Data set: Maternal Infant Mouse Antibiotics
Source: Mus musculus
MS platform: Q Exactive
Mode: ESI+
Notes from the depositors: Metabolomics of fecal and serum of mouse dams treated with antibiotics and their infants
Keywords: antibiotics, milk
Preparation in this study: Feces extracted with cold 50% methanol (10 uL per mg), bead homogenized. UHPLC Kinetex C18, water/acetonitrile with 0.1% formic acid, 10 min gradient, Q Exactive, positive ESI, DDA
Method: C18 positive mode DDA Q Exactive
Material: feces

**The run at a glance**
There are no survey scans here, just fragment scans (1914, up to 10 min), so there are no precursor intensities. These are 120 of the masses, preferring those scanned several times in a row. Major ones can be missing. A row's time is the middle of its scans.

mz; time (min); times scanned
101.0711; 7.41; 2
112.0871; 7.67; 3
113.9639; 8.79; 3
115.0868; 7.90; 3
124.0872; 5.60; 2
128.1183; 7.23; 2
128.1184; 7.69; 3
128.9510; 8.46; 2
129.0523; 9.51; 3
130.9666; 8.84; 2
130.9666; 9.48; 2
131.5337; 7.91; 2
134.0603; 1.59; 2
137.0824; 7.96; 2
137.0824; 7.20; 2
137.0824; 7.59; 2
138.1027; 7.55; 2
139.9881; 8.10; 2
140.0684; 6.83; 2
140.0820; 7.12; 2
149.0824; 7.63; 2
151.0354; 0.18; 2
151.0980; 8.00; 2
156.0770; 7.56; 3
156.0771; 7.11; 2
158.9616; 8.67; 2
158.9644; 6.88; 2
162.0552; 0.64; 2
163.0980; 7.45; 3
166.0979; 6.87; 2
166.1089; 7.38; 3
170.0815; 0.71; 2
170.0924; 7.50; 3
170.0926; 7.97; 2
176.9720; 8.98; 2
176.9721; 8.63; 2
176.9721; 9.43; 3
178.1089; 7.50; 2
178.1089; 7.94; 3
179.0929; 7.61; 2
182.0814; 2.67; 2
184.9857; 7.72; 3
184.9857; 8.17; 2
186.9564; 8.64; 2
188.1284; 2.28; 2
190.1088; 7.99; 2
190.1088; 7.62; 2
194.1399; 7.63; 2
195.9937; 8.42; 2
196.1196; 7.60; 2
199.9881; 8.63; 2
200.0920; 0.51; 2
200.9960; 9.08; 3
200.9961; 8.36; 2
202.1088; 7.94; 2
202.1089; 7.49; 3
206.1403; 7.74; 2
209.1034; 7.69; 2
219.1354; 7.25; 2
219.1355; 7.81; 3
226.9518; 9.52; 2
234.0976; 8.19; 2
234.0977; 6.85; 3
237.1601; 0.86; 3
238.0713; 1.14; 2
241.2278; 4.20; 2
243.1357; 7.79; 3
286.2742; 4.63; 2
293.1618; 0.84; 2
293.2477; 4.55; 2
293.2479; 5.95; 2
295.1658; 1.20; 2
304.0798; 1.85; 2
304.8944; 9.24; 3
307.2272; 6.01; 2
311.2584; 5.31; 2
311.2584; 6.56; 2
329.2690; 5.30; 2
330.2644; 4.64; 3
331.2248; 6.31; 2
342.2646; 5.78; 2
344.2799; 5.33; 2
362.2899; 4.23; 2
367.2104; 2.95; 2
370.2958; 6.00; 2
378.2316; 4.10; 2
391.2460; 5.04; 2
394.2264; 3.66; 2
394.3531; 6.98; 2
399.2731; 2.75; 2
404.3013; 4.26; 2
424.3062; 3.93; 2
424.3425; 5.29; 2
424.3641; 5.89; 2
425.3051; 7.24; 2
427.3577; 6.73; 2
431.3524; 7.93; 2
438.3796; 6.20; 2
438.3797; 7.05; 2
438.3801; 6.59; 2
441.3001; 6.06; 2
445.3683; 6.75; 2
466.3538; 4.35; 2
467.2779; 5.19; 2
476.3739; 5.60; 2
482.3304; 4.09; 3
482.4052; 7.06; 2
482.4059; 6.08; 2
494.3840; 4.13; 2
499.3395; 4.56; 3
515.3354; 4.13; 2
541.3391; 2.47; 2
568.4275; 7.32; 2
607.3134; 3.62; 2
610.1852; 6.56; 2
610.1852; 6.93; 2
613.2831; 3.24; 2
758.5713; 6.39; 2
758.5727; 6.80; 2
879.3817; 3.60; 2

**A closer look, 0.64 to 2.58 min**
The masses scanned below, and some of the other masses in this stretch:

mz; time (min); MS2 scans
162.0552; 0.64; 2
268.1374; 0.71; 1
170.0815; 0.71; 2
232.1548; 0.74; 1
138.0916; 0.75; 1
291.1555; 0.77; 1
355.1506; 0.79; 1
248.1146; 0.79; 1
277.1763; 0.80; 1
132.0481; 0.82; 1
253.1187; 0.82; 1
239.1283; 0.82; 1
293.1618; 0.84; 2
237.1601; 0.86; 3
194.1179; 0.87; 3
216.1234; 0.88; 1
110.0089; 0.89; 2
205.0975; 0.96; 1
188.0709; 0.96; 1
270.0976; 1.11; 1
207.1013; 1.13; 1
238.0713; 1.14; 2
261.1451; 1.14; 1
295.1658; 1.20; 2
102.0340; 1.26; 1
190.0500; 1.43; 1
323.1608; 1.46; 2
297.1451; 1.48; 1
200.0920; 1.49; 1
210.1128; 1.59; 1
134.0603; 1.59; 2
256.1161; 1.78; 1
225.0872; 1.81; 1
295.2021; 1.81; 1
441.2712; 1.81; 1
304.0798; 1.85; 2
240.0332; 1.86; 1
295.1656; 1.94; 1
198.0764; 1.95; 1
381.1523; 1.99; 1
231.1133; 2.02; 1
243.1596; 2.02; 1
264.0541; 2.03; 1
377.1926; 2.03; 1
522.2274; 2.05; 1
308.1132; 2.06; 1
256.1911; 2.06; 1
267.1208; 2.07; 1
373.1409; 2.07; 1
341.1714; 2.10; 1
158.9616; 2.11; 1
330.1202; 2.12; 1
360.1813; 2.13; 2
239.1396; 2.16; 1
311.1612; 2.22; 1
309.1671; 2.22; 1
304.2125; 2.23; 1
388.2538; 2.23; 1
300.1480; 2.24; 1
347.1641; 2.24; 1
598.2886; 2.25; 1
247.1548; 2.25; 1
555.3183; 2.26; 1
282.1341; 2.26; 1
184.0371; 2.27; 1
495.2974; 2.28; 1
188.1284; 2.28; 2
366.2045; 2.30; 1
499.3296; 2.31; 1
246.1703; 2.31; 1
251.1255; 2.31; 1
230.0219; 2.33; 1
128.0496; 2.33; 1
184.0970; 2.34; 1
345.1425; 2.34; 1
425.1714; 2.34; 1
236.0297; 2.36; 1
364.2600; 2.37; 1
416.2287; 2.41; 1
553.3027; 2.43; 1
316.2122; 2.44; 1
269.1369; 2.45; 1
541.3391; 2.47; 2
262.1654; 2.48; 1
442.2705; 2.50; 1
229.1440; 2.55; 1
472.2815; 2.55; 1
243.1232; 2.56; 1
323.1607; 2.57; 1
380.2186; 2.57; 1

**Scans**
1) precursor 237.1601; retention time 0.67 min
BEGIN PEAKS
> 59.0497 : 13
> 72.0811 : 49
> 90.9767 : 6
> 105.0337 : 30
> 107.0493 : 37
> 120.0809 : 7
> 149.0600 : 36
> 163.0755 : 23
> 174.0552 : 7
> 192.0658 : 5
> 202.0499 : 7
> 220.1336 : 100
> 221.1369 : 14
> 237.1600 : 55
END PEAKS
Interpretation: [M+H]+ of C13H20N2O2; best candidate, uncertain: N-(4-aminobutyl)-3-(4-hydroxyphenyl)propanimidic acid, NCCCCNC(=O)CCc1ccc(O)cc1. Confidence 0.52.
Ranked candidates for C13H20N2O2 [M+H]+: N-(4-aminobutyl)-3-(4-hydroxyphenyl)propanimidic acid, NCCCCNC(=O)CCc1ccc(O)cc1, p=0.52; N-(4-aminobutyl)-3-(2-hydroxyphenyl)propanamide, NCCCCNC(=O)CCc1ccccc1O, p=0.09; not listed, p=0.39
Peak assignments: 237.1600 C13H21N2O2+ (precursor); 220.1336 C13H18NO2+ loss of NH3; 163.0755 C10H11O2+ loss of C3H10N2; 149.0600 C9H9O2+ loss of C4H12N2; 120.0809 C8H10N+ loss of C5H11NO2; 107.0493 C7H7O+ loss of C6H14N2O; 105.0337 C7H5O+ loss of C6H16N2O; 72.0811 C4H10N+ loss of C9H11NO2; 59.0497 C3H7O+ loss of C10H14N2O

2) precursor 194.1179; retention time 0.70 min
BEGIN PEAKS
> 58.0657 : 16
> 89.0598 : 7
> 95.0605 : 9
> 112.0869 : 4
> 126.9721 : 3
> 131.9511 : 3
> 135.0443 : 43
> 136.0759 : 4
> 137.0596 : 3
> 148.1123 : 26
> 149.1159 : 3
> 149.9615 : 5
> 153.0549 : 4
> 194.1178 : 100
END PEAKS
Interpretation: C11H16NO2+; most likely C11H15NO2 as [M+H]+. No structure assigned. Confidence 0.81.
Peak assignments: 194.1178 C11H16NO2+ (precursor); 148.1123 C10H14N+ loss of CH2O2; 137.0596 C8H9O2+ loss of C3H7N; 136.0759 C8H10NO+ loss of C3H6O; 135.0443 C8H7O2+ loss of C3H9N; 58.0657 C3H8N+ loss of C8H8O2

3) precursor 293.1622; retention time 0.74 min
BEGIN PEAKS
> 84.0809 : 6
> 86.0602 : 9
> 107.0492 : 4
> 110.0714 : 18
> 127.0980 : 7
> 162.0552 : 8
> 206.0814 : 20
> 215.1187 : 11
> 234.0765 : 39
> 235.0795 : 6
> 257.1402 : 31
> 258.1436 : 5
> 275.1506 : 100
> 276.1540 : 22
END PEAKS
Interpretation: Mass differences fit H2O to 275.1506, 2 H2O to 257.1402. By mass alone: 127.0980 C5H11N4+, 110.0714 C5H8N3+, 86.0602 C4H8NO+, 84.0809 C5H10N+. Possible markers: 110.0714 (histidine immonium).

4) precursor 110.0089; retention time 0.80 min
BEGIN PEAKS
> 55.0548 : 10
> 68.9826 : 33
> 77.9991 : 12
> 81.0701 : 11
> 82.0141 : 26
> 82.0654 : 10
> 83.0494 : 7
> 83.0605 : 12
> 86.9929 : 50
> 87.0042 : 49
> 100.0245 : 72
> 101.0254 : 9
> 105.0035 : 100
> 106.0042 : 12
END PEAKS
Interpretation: Reads as magnesium adduct ion (MgC3H4NO2+). Confidence 0.79.

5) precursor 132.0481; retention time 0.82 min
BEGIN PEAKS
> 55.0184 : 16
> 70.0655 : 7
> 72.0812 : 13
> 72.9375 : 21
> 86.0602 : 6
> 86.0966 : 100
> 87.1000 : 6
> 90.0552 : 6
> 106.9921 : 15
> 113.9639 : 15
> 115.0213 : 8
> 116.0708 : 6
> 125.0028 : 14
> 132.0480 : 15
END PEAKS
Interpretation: By mass alone: 86.0602 C4H8NO+, 72.0812 C4H10N+, 70.0655 C4H8N+, 55.0184 C3H3O+.

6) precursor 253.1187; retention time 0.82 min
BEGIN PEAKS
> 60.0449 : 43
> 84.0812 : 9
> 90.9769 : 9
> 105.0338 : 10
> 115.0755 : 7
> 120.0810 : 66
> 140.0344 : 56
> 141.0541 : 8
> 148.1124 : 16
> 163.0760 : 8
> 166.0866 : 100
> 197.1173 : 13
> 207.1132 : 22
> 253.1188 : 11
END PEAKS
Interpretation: [M+H]+ of C12H16N2O4; probably Ser-phe, NC(CO)C(=O)NC(Cc1ccccc1)C(=O)O or a near isomer. Confidence 0.76. Likely class: Carboxylic acids and derivatives.
Ranked candidates for C12H16N2O4 [M+H]+: Ser-phe, NC(CO)C(=O)NC(Cc1ccccc1)C(=O)O, p=0.46; not listed, p=0.54
Peak assignments: 253.1188 C12H17N2O4+ (precursor); 207.1132 C11H15N2O2+ loss of CH2O2; 197.1173 C11H17O3+ loss of CN2O; 166.0866 C9H12NO2+ loss of C3H5NO2; 163.0760 C10H11O2+ loss of C2H6N2O2; 148.1124 C10H14N+ loss of C2H3NO4; 141.0541 C7H9O3+ loss of C5H8N2O; 140.0344 C6H6NO3+ loss of C6H11NO; 120.0810 C8H10N+ loss of C4H7NO4; 115.0755 C6H11O2+ loss of C6H6N2O2; 105.0338 C7H5O+ loss of C5H12N2O3; 84.0812 C5H10N+ loss of C7H7NO4; 60.0449 C2H6NO+ loss of C10H11NO3

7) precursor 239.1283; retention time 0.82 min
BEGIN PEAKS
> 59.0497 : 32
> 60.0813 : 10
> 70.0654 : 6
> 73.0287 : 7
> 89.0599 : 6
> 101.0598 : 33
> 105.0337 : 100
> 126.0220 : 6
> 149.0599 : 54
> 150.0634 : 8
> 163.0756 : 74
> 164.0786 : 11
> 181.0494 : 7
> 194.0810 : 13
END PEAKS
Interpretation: C13H19O4+; most likely C13H18O4 as [M+H]+. No structure assigned. Confidence 0.70.
Peak assignments: 181.0494 C9H9O4+ loss of C4H10; 163.0756 C10H11O2+ loss of C3H8O2; 149.0599 C9H9O2+ loss of C4H10O2; 105.0337 C7H5O+ loss of C6H14O3; 101.0598 C5H9O2+ loss of C8H10O2; 89.0599 C4H9O2+ loss of C9H10O2; 73.0287 C3H5O2+ loss of C10H14O2; 59.0497 C3H7O+ loss of C10H12O3

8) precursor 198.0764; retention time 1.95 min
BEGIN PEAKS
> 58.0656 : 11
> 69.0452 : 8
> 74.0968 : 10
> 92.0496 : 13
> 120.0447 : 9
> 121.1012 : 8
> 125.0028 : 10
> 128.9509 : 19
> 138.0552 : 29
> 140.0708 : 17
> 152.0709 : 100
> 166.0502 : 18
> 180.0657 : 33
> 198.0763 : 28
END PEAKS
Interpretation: Composition C9H12NO4+; not identified further. Confidence 0.99.
Peak assignments: 198.0763 C9H12NO4+ (precursor); 180.0657 C9H10NO3+ loss of H2O; 166.0502 C8H8NO3+ loss of CH4O; 152.0709 C8H10NO2+ loss of CH2O2; 140.0708 C7H10NO2+ loss of C2H2O2; 138.0552 C7H8NO2+ loss of C2H4O2; 120.0447 C7H6NO+ loss of C2H6O3; 92.0496 C6H6N+ loss of C3H6O4; 58.0656 C3H8N+ loss of C6H4O4

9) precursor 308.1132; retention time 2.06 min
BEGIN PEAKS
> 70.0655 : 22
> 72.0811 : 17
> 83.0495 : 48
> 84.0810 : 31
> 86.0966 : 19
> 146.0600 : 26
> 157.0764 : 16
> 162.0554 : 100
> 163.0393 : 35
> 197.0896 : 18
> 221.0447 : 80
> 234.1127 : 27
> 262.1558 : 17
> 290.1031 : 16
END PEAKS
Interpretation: C15H18NO6+; most likely C15H17NO6 as [M+H]+. No structure assigned. Confidence 0.91.
Peak assignments: 290.1031 C15H16NO5+ loss of H2O; 234.1127 C13H16NO3+ loss of C2H2O3; 221.0447 C11H9O5+ loss of C4H9NO; 163.0393 C9H7O3+ loss of C6H11NO3; 162.0554 C9H8NO2+ loss of C6H10O4; 146.0600 C9H8NO+ loss of C6H10O5; 86.0966 C5H12N+; 84.0810 C5H10N+; 83.0495 C5H7O+; 72.0811 C4H10N+; 70.0655 C4H8N+

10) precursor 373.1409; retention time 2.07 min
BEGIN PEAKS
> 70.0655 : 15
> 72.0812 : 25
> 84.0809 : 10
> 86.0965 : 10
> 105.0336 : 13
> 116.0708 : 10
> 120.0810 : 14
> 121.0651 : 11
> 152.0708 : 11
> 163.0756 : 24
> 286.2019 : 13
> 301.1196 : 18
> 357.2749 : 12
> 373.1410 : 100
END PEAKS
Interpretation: Tentative formulas, best first: C14H26N2NaO6S+ 0.53; C19H21N2O6+ 0.11. If right, neutral C14H26N2O6S, [M+Na]+. If C14H26N2NaO6S+: assigned product ions: 301.1196 C11H22N2NaO4S+, 163.0756 C10H11O2+, 152.0708 C8H10NO2+, 121.0651 C8H9O+, 120.0810 C8H10N+, 116.0708 C5H10NO2+, 105.0336 C7H5O+, 86.0965 C5H12N+, 84.0809 C5H10N+, 72.0812 C4H10N+, 70.0655 C4H8N+.

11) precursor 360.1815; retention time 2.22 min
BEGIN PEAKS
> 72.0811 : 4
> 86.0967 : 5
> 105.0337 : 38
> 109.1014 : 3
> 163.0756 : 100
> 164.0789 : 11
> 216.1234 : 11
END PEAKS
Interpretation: [M+NH4]+ of C20H22O5; best candidate, uncertain: Di(propylene glycol) dibenzoate, CC(COCC(C)OC(=O)c1ccccc1)OC(=O)c1ccccc1. Confidence 0.61.
Ranked candidates for C20H22O5 [M+NH4]+: Di(propylene glycol) dibenzoate, CC(COCC(C)OC(=O)c1ccccc1)OC(=O)c1ccccc1, p=0.61; 2-(2-benzoyloxypropoxy)propyl benzoate, CC(COC(=O)c1ccccc1)OCC(C)OC(=O)c1ccccc1, p=0.14; 2-(1-benzoyloxypropan-2-yloxy)propyl benzoate, CC(COC(=O)c1ccccc1)OC(C)COC(=O)c1ccccc1, p=0.06; 3-(3-benzoyloxypropoxy)propyl benzoate, O=C(OCCCOCCCOC(=O)c1ccccc1)c1ccccc1, p=0.04; not listed, p=0.15
Peak assignments: 216.1234 C10H18NO4+ loss of C10H8O; 163.0756 C10H11O2+ loss of C10H15NO3; 105.0337 C7H5O+

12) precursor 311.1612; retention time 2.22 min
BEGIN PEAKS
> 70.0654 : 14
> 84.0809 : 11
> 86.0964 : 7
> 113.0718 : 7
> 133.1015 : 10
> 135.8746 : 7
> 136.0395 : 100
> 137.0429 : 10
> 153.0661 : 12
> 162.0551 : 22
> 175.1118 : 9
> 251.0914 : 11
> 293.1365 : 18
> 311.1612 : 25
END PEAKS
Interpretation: Tentative formulas, best first: C15H23N2O5+ 0.08. By mass alone: 153.0661 C7H9N2O2+, 133.1015 C10H13+, 86.0964 C5H12N+, 84.0809 C5H10N+, 70.0654 C4H8N+.

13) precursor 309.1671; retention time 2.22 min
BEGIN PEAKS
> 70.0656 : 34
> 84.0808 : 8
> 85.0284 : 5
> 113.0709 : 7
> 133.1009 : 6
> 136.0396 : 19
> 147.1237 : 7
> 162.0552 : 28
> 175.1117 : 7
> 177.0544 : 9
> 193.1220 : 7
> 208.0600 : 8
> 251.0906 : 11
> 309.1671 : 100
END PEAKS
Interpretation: Tentative formulas, best first: C13H21N6O3+ 0.12. By mass alone: 113.0709 C5H9N2O+, 85.0284 C4H5O2+, 84.0808 C5H10N+, 70.0656 C4H8N+. Possible markers: 84.0808 (lysine or pipecolate immonium), 70.0656 (proline immonium).

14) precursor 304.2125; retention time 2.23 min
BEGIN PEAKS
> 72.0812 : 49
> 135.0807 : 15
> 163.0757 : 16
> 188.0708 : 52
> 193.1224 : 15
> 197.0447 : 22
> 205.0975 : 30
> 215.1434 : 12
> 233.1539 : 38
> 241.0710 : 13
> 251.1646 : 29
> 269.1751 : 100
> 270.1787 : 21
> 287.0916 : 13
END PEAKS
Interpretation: Composition C15H30NO5+; not identified further. A better scan would help confirm this. Confidence 0.96.
Peak assignments: 269.1751 C15H25O4+ loss of H2O + NH3; 251.1646 C15H23O3+ loss of 2 H2O + NH3; 233.1539 C15H21O2+; 215.1434 C15H19O+; 193.1224 C12H17O2+; 163.0757 C10H11O2+; 135.0807 C9H11O+

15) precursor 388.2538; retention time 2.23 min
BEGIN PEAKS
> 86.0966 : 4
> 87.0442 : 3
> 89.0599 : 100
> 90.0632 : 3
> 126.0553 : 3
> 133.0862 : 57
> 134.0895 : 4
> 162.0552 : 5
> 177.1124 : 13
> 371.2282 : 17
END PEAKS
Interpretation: Likely Octaethylene glycol, OCCOCCOCCOCCOCCOCCOCCOCCO (C16H34O9, [M+NH4]+). Confidence 0.88.
Ranked candidates for C16H34O9 [M+NH4]+: Octaethylene glycol, OCCOCCOCCOCCOCCOCCOCCOCCO, p=0.88; not listed, p=0.12
Peak assignments: 371.2282 C16H35O9+ loss of NH3; 177.1124 C8H17O4+ (*CCOCCOCCOCCO); 162.0552 C9H8NO2+; 133.0862 C6H13O3+ (*CCOCCOCCO); 89.0599 C4H9O2+ (*CCOCCO)

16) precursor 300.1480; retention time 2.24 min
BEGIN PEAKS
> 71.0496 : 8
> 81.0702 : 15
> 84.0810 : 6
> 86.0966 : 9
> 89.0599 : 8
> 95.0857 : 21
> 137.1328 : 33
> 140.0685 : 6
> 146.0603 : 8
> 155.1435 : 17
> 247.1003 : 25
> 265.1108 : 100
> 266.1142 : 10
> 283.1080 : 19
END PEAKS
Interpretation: Best ion formula, uncertain: C11H26NO6S+. A better scan would help confirm this. Confidence 0.72.
Peak assignments: 265.1108 C11H21O5S+ loss of H2O + NH3; 247.1003 C11H19O4S+ loss of 2 H2O + NH3; 155.1435 C10H19O+; 137.1328 C10H17+; 95.0857 C7H11+; 89.0599 C4H9O2+; 81.0702 C6H9+; 71.0496 C4H7O+

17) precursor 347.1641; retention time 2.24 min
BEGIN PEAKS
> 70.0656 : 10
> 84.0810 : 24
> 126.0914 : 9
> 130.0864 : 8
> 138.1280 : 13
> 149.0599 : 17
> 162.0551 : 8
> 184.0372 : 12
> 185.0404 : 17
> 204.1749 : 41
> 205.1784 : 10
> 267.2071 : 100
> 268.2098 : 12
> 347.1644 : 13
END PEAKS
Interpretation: Tentative formulas, best first: C15H27N2O5S+ 0.32. Mass differences fit SO3 to 267.2071. By mass alone: 138.1280 C9H16N+, 130.0864 C6H12NO2+, 126.0914 C7H12NO+, 84.0810 C5H10N+, 70.0656 C4H8N+. Possible markers: 84.0810 (lysine or pipecolate immonium).

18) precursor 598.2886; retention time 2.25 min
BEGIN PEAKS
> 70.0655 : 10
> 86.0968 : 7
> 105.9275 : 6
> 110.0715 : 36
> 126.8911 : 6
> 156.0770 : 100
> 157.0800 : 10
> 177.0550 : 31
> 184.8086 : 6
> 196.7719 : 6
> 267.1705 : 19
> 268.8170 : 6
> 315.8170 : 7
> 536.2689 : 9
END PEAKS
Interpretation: By mass alone: 156.0770 C6H10N3O2+, 110.0715 C5H8N3+, 86.0968 C5H12N+, 70.0655 C4H8N+. Possible markers: 110.0715 (histidine immonium).

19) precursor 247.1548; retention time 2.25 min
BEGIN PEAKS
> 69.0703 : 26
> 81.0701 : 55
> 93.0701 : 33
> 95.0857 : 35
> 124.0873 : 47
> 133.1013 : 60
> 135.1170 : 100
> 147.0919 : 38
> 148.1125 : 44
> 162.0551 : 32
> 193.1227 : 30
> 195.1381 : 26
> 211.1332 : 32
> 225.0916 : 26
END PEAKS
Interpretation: C12H23O5+; most likely C12H22O5 as [M+H]+. No structure assigned. Confidence 0.80.
Peak assignments: 211.1332 C12H19O3+ loss of 2 H2O; 193.1227 C12H17O2+ loss of 3 H2O; 135.1170 C10H15+; 133.1013 C10H13+; 95.0857 C7H11+ loss of C5H12O5; 93.0701 C7H9+; 81.0701 C6H9+ loss of C6H14O5; 69.0703 C5H9+ loss of C7H14O5

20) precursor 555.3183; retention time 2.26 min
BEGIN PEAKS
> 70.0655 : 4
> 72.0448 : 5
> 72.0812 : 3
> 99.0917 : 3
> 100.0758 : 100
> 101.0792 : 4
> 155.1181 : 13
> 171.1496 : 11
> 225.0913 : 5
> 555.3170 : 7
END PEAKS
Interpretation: Best ion formula, uncertain: C30H43N4O6+. A better scan would help confirm this. Confidence 0.88.
Peak assignments: 555.3170 C30H43N4O6+ (precursor); 225.0913 C15H13O2+; 171.1496 C9H19N2O+; 155.1181 C8H15N2O+; 100.0758 C5H10NO+; 72.0448 C3H6NO+; 70.0655 C4H8N+

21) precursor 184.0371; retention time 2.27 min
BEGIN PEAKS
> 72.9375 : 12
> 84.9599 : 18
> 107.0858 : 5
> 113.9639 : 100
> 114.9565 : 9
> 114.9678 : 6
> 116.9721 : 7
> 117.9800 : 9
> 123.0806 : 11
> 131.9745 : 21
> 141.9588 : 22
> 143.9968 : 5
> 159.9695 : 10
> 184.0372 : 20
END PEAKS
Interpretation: Likely inorganic or metal-containing ion. Confidence 0.80.

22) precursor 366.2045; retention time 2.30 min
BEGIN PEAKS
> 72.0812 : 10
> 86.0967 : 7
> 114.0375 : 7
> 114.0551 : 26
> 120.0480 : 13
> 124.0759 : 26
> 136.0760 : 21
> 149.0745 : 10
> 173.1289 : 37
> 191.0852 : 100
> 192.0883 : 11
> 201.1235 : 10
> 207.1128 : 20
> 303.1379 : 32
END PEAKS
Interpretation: By mass alone: 173.1289 C8H17N2O2+, 136.0760 C8H10NO+, 124.0759 C7H10NO+, 114.0551 C5H8NO2+, 86.0967 C5H12N+, 72.0812 C4H10N+. Possible markers: 136.0760 (tyrosine immonium).

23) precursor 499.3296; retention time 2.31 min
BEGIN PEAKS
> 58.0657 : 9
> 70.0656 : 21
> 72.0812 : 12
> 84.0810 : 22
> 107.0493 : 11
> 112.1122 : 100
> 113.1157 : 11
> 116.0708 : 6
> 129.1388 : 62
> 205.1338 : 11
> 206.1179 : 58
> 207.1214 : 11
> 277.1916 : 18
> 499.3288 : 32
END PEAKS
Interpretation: Tentatively O=C(CCc1ccccc1O)NCCCNCCCCNCCCNC(=O)CCc1ccccc1O or a related isomer (C28H42N4O4, [M+H]+). Confidence 0.51. Likely class: Phenols.
Ranked candidates for C28H42N4O4 [M+H]+: O=C(CCc1ccccc1O)NCCCNCCCCNCCCNC(=O)CCc1ccccc1O, p=0.17; NCCCNCCCCN(CCCNC(=O)CCc1ccc(O)cc1)C(=O)CCc1ccc(O)cc1 (in silico), p=0.07; O=C(CCc1ccc(O)cc1)NCCCNCCCCNCCCNC(=O)CCc1ccc(O)cc1, p=0.04; not listed, p=0.72
Peak assignments: 499.3288 C28H43N4O4+ (precursor); 277.1916 C16H25N2O2+; 206.1179 C12H16NO2+; 205.1338 C12H17N2O+; 129.1388 C7H17N2+; 116.0708 C5H10NO2+; 112.1122 C7H14N+; 107.0493 C7H7O+; 84.0810 C5H10N+; 72.0812 C4H10N+; 70.0656 C4H8N+; 58.0657 C3H8N+

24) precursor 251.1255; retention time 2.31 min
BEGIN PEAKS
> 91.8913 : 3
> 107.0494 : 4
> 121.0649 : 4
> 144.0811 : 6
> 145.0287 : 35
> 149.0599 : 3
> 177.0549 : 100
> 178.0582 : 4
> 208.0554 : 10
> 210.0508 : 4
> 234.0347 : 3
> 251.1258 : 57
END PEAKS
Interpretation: C12H20NaO4+; most likely C12H20O4 as [M+Na]+. No structure assigned. Some main peaks are unassigned, so the spectrum may be mixed.

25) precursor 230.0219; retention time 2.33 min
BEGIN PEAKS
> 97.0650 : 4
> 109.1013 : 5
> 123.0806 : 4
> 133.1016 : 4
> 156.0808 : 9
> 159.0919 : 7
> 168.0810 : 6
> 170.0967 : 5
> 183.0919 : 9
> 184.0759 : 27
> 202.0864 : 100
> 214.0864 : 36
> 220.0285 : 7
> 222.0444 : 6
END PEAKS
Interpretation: No annotation.

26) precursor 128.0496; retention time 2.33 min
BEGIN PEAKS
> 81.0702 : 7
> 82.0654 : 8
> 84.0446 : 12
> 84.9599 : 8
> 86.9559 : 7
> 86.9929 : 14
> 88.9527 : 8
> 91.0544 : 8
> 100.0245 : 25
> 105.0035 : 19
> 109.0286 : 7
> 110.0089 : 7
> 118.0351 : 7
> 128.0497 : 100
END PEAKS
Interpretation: Best ion formula, uncertain: C9H6N+. This ion alone may not settle the call.

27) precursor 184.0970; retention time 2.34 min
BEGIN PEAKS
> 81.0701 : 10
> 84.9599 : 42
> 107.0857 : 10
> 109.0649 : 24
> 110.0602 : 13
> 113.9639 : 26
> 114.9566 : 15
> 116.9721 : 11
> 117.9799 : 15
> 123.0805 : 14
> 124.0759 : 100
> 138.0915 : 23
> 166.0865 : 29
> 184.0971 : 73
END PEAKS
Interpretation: C9H14NO3+; most likely C9H13NO3 as [M+H]+. No structure assigned. A better scan would help confirm this. Confidence 0.85.
Ranked candidates for C9H13NO3 [M+H]+: CC1(C)OC(=O)C2C(=O)NCCC21, p=0.06; O=C(O)CC12CCCN1C(=O)CC2 (in silico), p=0.04; not listed, p=0.90
Peak assignments: 184.0971 C9H14NO3+ (precursor); 166.0865 C9H12NO2+ loss of H2O; 138.0915 C8H12NO+ loss of CH2O2; 124.0759 C7H10NO+ loss of C2H4O2; 123.0805 C8H11O+ loss of CH3NO2; 110.0602 C6H8NO+ loss of C3H6O2; 109.0649 C7H9O+ loss of C2H5NO2; 107.0857 C8H11+ loss of CH3NO3; 81.0701 C6H9+ loss of C3H5NO3

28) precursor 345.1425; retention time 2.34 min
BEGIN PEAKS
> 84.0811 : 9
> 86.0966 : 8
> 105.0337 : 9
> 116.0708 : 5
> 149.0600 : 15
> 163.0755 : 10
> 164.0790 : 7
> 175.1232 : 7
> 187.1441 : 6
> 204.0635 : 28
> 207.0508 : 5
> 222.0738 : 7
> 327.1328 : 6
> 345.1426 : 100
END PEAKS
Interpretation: Best ion formula, uncertain: C16H22N2NaO5+. This ion alone may not settle the call. Confidence 0.57.
Peak assignments: 345.1426 C16H22N2NaO5+ (precursor); 327.1328 C16H20N2NaO4+ loss of H2O; 222.0738 C9H13NNaO4+ loss of C7H9NO; 207.0508 C8H10NNaO4+•; 204.0635 C9H11NNaO3+ loss of C7H11NO2; 187.1441 C9H19N2O2+ loss of C7H3NaO3; 175.1232 C11H15N2+ loss of C5H7NaO5; 163.0755 C10H11O2+ loss of C6H11N2NaO3; 149.0600 C9H9O2+ loss of C7H13N2NaO3; 116.0708 C5H10NO2+; 105.0337 C7H5O+; 86.0966 C5H12N+; 84.0811 C5H10N+

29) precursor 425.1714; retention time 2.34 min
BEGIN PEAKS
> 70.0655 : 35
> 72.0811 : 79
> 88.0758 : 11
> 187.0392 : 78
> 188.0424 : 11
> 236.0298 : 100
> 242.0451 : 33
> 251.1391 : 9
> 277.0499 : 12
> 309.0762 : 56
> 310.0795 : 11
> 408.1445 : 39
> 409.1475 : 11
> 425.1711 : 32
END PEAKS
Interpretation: Mass differences fit NH3 to 408.1445. By mass alone: 88.0758 C4H10NO+, 72.0811 C4H10N+, 70.0655 C4H8N+. Possible markers: 70.0655 (proline immonium).

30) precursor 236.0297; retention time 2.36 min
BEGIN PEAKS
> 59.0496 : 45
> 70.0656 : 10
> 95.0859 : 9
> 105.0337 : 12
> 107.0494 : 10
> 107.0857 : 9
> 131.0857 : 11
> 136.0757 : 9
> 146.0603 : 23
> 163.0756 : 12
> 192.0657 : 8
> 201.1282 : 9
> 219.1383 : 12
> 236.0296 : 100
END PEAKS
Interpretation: Unknown.

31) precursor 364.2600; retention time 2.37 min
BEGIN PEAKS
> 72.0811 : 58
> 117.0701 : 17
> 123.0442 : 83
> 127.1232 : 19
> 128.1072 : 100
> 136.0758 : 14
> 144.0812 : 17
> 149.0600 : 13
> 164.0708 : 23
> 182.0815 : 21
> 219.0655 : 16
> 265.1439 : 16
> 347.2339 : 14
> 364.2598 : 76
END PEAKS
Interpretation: Composition C20H34N3O3+; not identified further. A better scan would help confirm this. Confidence 0.90.
Peak assignments: 364.2598 C20H34N3O3+ (precursor); 347.2339 C20H31N2O3+ loss of NH3; 182.0815 C9H12NO3+ loss of C11H22N2; 164.0708 C9H10NO2+; 149.0600 C9H9O2+; 144.0812 C10H10N+; 136.0758 C8H10NO+; 128.1072 C7H14NO+; 127.1232 C7H15N2+; 123.0442 C7H7O2+; 117.0701 C9H9+; 72.0811 C4H10N+

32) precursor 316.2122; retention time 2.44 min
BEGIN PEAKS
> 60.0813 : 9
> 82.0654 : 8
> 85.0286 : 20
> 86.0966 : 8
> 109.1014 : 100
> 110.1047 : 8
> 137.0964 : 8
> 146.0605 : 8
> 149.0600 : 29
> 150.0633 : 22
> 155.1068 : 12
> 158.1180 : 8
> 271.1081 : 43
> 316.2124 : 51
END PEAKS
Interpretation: Composition C16H30NO5+; not identified further. Confidence 0.92. Likely class: Fatty Acyls.
Peak assignments: 316.2124 C16H30NO5+ (precursor); 158.1180 C8H16NO2+ loss of C8H14O3; 155.1068 C9H15O2+ loss of C7H15NO3; 149.0600 C9H9O2+; 146.0605 C9H8NO+; 137.0964 C9H13O+ loss of C7H17NO4; 109.1014 C8H13+; 86.0966 C5H12N+; 85.0286 C4H5O2+; 82.0654 C5H8N+; 60.0813 C3H10N+

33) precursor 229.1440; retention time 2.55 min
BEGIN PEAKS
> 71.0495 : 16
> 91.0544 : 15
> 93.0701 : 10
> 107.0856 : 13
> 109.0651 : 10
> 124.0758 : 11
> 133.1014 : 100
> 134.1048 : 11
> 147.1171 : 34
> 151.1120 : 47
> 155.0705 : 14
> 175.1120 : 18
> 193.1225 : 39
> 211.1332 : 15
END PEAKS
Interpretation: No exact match. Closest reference: 12-hydroxyjasmonic acid, O=C(O)CC1CCC(=O)C1CC=CCCO ([M+H]+ 227.1278), shifted by +2.0157 (+H2). Formula C12H20O4, [M+H]+. The scaffold is a hypothesis.
Peak assignments: 211.1332 C12H19O3+ loss of H2O; 193.1225 C12H17O2+ loss of 2 H2O; 175.1120 C12H15O+ loss of 3 H2O; 155.0705 C8H11O3+ loss of C4H10O; 151.1120 C10H15O+ loss of C2H6O3; 147.1171 C11H15+; 133.1014 C10H13+; 109.0651 C7H9O+ loss of C5H12O3; 107.0856 C8H11+ loss of C4H10O4; 93.0701 C7H9+ loss of C5H12O4; 91.0544 C7H7+

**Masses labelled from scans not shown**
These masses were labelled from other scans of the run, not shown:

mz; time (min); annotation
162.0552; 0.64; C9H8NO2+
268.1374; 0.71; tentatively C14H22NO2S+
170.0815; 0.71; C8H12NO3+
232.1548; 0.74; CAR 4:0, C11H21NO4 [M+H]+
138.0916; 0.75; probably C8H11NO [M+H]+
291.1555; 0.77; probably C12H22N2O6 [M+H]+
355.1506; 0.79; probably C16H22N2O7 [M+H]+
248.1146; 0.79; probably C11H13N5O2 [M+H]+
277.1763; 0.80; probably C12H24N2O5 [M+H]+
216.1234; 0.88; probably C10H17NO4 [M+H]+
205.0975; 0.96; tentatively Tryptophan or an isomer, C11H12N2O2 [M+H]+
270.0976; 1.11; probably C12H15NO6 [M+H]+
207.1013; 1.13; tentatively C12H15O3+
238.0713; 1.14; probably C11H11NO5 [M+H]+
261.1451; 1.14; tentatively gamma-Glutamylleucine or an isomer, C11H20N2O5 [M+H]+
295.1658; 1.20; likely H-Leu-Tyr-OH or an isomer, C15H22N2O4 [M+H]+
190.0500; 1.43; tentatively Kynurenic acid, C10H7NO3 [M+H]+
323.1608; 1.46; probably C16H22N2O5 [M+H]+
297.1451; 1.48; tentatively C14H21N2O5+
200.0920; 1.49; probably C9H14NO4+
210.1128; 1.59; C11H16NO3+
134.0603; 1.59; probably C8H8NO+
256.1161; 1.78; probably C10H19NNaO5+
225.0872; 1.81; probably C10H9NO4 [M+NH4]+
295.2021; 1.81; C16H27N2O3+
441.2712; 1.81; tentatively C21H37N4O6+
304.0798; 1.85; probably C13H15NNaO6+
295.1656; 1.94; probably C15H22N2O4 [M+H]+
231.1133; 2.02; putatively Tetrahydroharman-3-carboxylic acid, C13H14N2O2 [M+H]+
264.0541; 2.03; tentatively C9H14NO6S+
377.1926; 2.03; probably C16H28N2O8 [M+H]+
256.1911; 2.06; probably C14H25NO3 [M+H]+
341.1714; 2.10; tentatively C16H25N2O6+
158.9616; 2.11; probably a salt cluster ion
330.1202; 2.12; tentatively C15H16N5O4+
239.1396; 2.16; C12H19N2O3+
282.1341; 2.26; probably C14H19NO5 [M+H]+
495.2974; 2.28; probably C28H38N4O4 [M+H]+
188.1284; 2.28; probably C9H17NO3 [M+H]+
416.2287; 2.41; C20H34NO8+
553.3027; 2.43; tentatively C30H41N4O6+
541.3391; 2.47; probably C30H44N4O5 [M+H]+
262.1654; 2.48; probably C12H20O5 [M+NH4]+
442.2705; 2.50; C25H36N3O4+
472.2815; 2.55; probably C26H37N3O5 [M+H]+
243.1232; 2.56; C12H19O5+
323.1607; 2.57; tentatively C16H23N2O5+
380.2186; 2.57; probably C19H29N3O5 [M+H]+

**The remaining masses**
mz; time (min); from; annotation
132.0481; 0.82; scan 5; unknown
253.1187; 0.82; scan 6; likely Ser-phe or an isomer, C12H16N2O4 [M+H]+
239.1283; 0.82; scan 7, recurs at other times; probably C13H18O4 [M+H]+ (perhaps background, or a peak's tail)
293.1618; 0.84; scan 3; unknown
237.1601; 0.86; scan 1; tentatively N-(4-aminobutyl)-3-(4-hydroxyphenyl)propanimidic acid, C13H20N2O2 [M+H]+
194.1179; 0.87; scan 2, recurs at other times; probably C11H15NO2 [M+H]+ (perhaps background, or a peak's tail)
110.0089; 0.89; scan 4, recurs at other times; probably a magnesium adduct ion (perhaps background, or a peak's tail)
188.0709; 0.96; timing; probably [M+H-NH3]+ of the molecule that gives 205.0975 (tentatively Tryptophan or an isomer)
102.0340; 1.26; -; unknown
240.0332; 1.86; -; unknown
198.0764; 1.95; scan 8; C9H12NO4+
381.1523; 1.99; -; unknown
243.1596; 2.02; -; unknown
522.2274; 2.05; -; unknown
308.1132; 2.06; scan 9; probably C15H17NO6 [M+H]+
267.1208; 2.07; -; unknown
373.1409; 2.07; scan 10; unknown
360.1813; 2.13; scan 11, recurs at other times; tentatively Di(propylene glycol) dibenzoate, C20H22O5 [M+NH4]+, usually a lab contaminant (perhaps background, or a peak's tail)
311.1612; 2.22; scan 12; unknown
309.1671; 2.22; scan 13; unknown
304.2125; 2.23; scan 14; probably C15H30NO5+
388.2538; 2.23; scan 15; likely Octaethylene glycol, C16H34O9 [M+NH4]+, usually a lab contaminant
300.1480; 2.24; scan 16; tentatively C11H26NO6S+
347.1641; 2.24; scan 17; unknown
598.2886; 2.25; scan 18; unknown
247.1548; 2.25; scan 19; probably C12H22O5 [M+H]+
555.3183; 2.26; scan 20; tentatively C30H43N4O6+
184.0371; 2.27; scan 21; probably an inorganic or metal-containing ion
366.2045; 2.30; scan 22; unknown
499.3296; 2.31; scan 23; tentatively O=C(CCc1ccccc1O)NCCCNCCCCNCCCNC(=O)CCc1ccccc1O or an isomer, C28H42N4O4 [M+H]+
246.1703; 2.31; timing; probably [M+NH4]+ of the molecule that gives 251.1255 (C12H20O4)
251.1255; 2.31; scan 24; probably C12H20O4 [M+Na]+ (the spectrum may be mixed)
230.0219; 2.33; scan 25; unknown
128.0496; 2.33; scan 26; tentatively C9H6N+
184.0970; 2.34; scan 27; probably C9H13NO3 [M+H]+
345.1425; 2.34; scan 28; tentatively C16H22N2NaO5+
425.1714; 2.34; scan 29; unknown
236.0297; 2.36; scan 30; unknown
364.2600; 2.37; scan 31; probably C20H34N3O3+
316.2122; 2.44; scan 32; C16H30NO5+
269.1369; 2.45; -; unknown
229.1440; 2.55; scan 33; probably C12H20O4 [M+H]+

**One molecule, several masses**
- At 0.96 min, 2 masses probably come from one molecule, tentatively Tryptophan or an isomer (C11H12N2O2): 205.0975 [M+H]+ and 188.0709 [M+H-NH3]+.
- At 2.31 min, 2 masses probably come from one molecule, C12H20O4: 251.1255 [M+Na]+ and 246.1703 [M+NH4]+.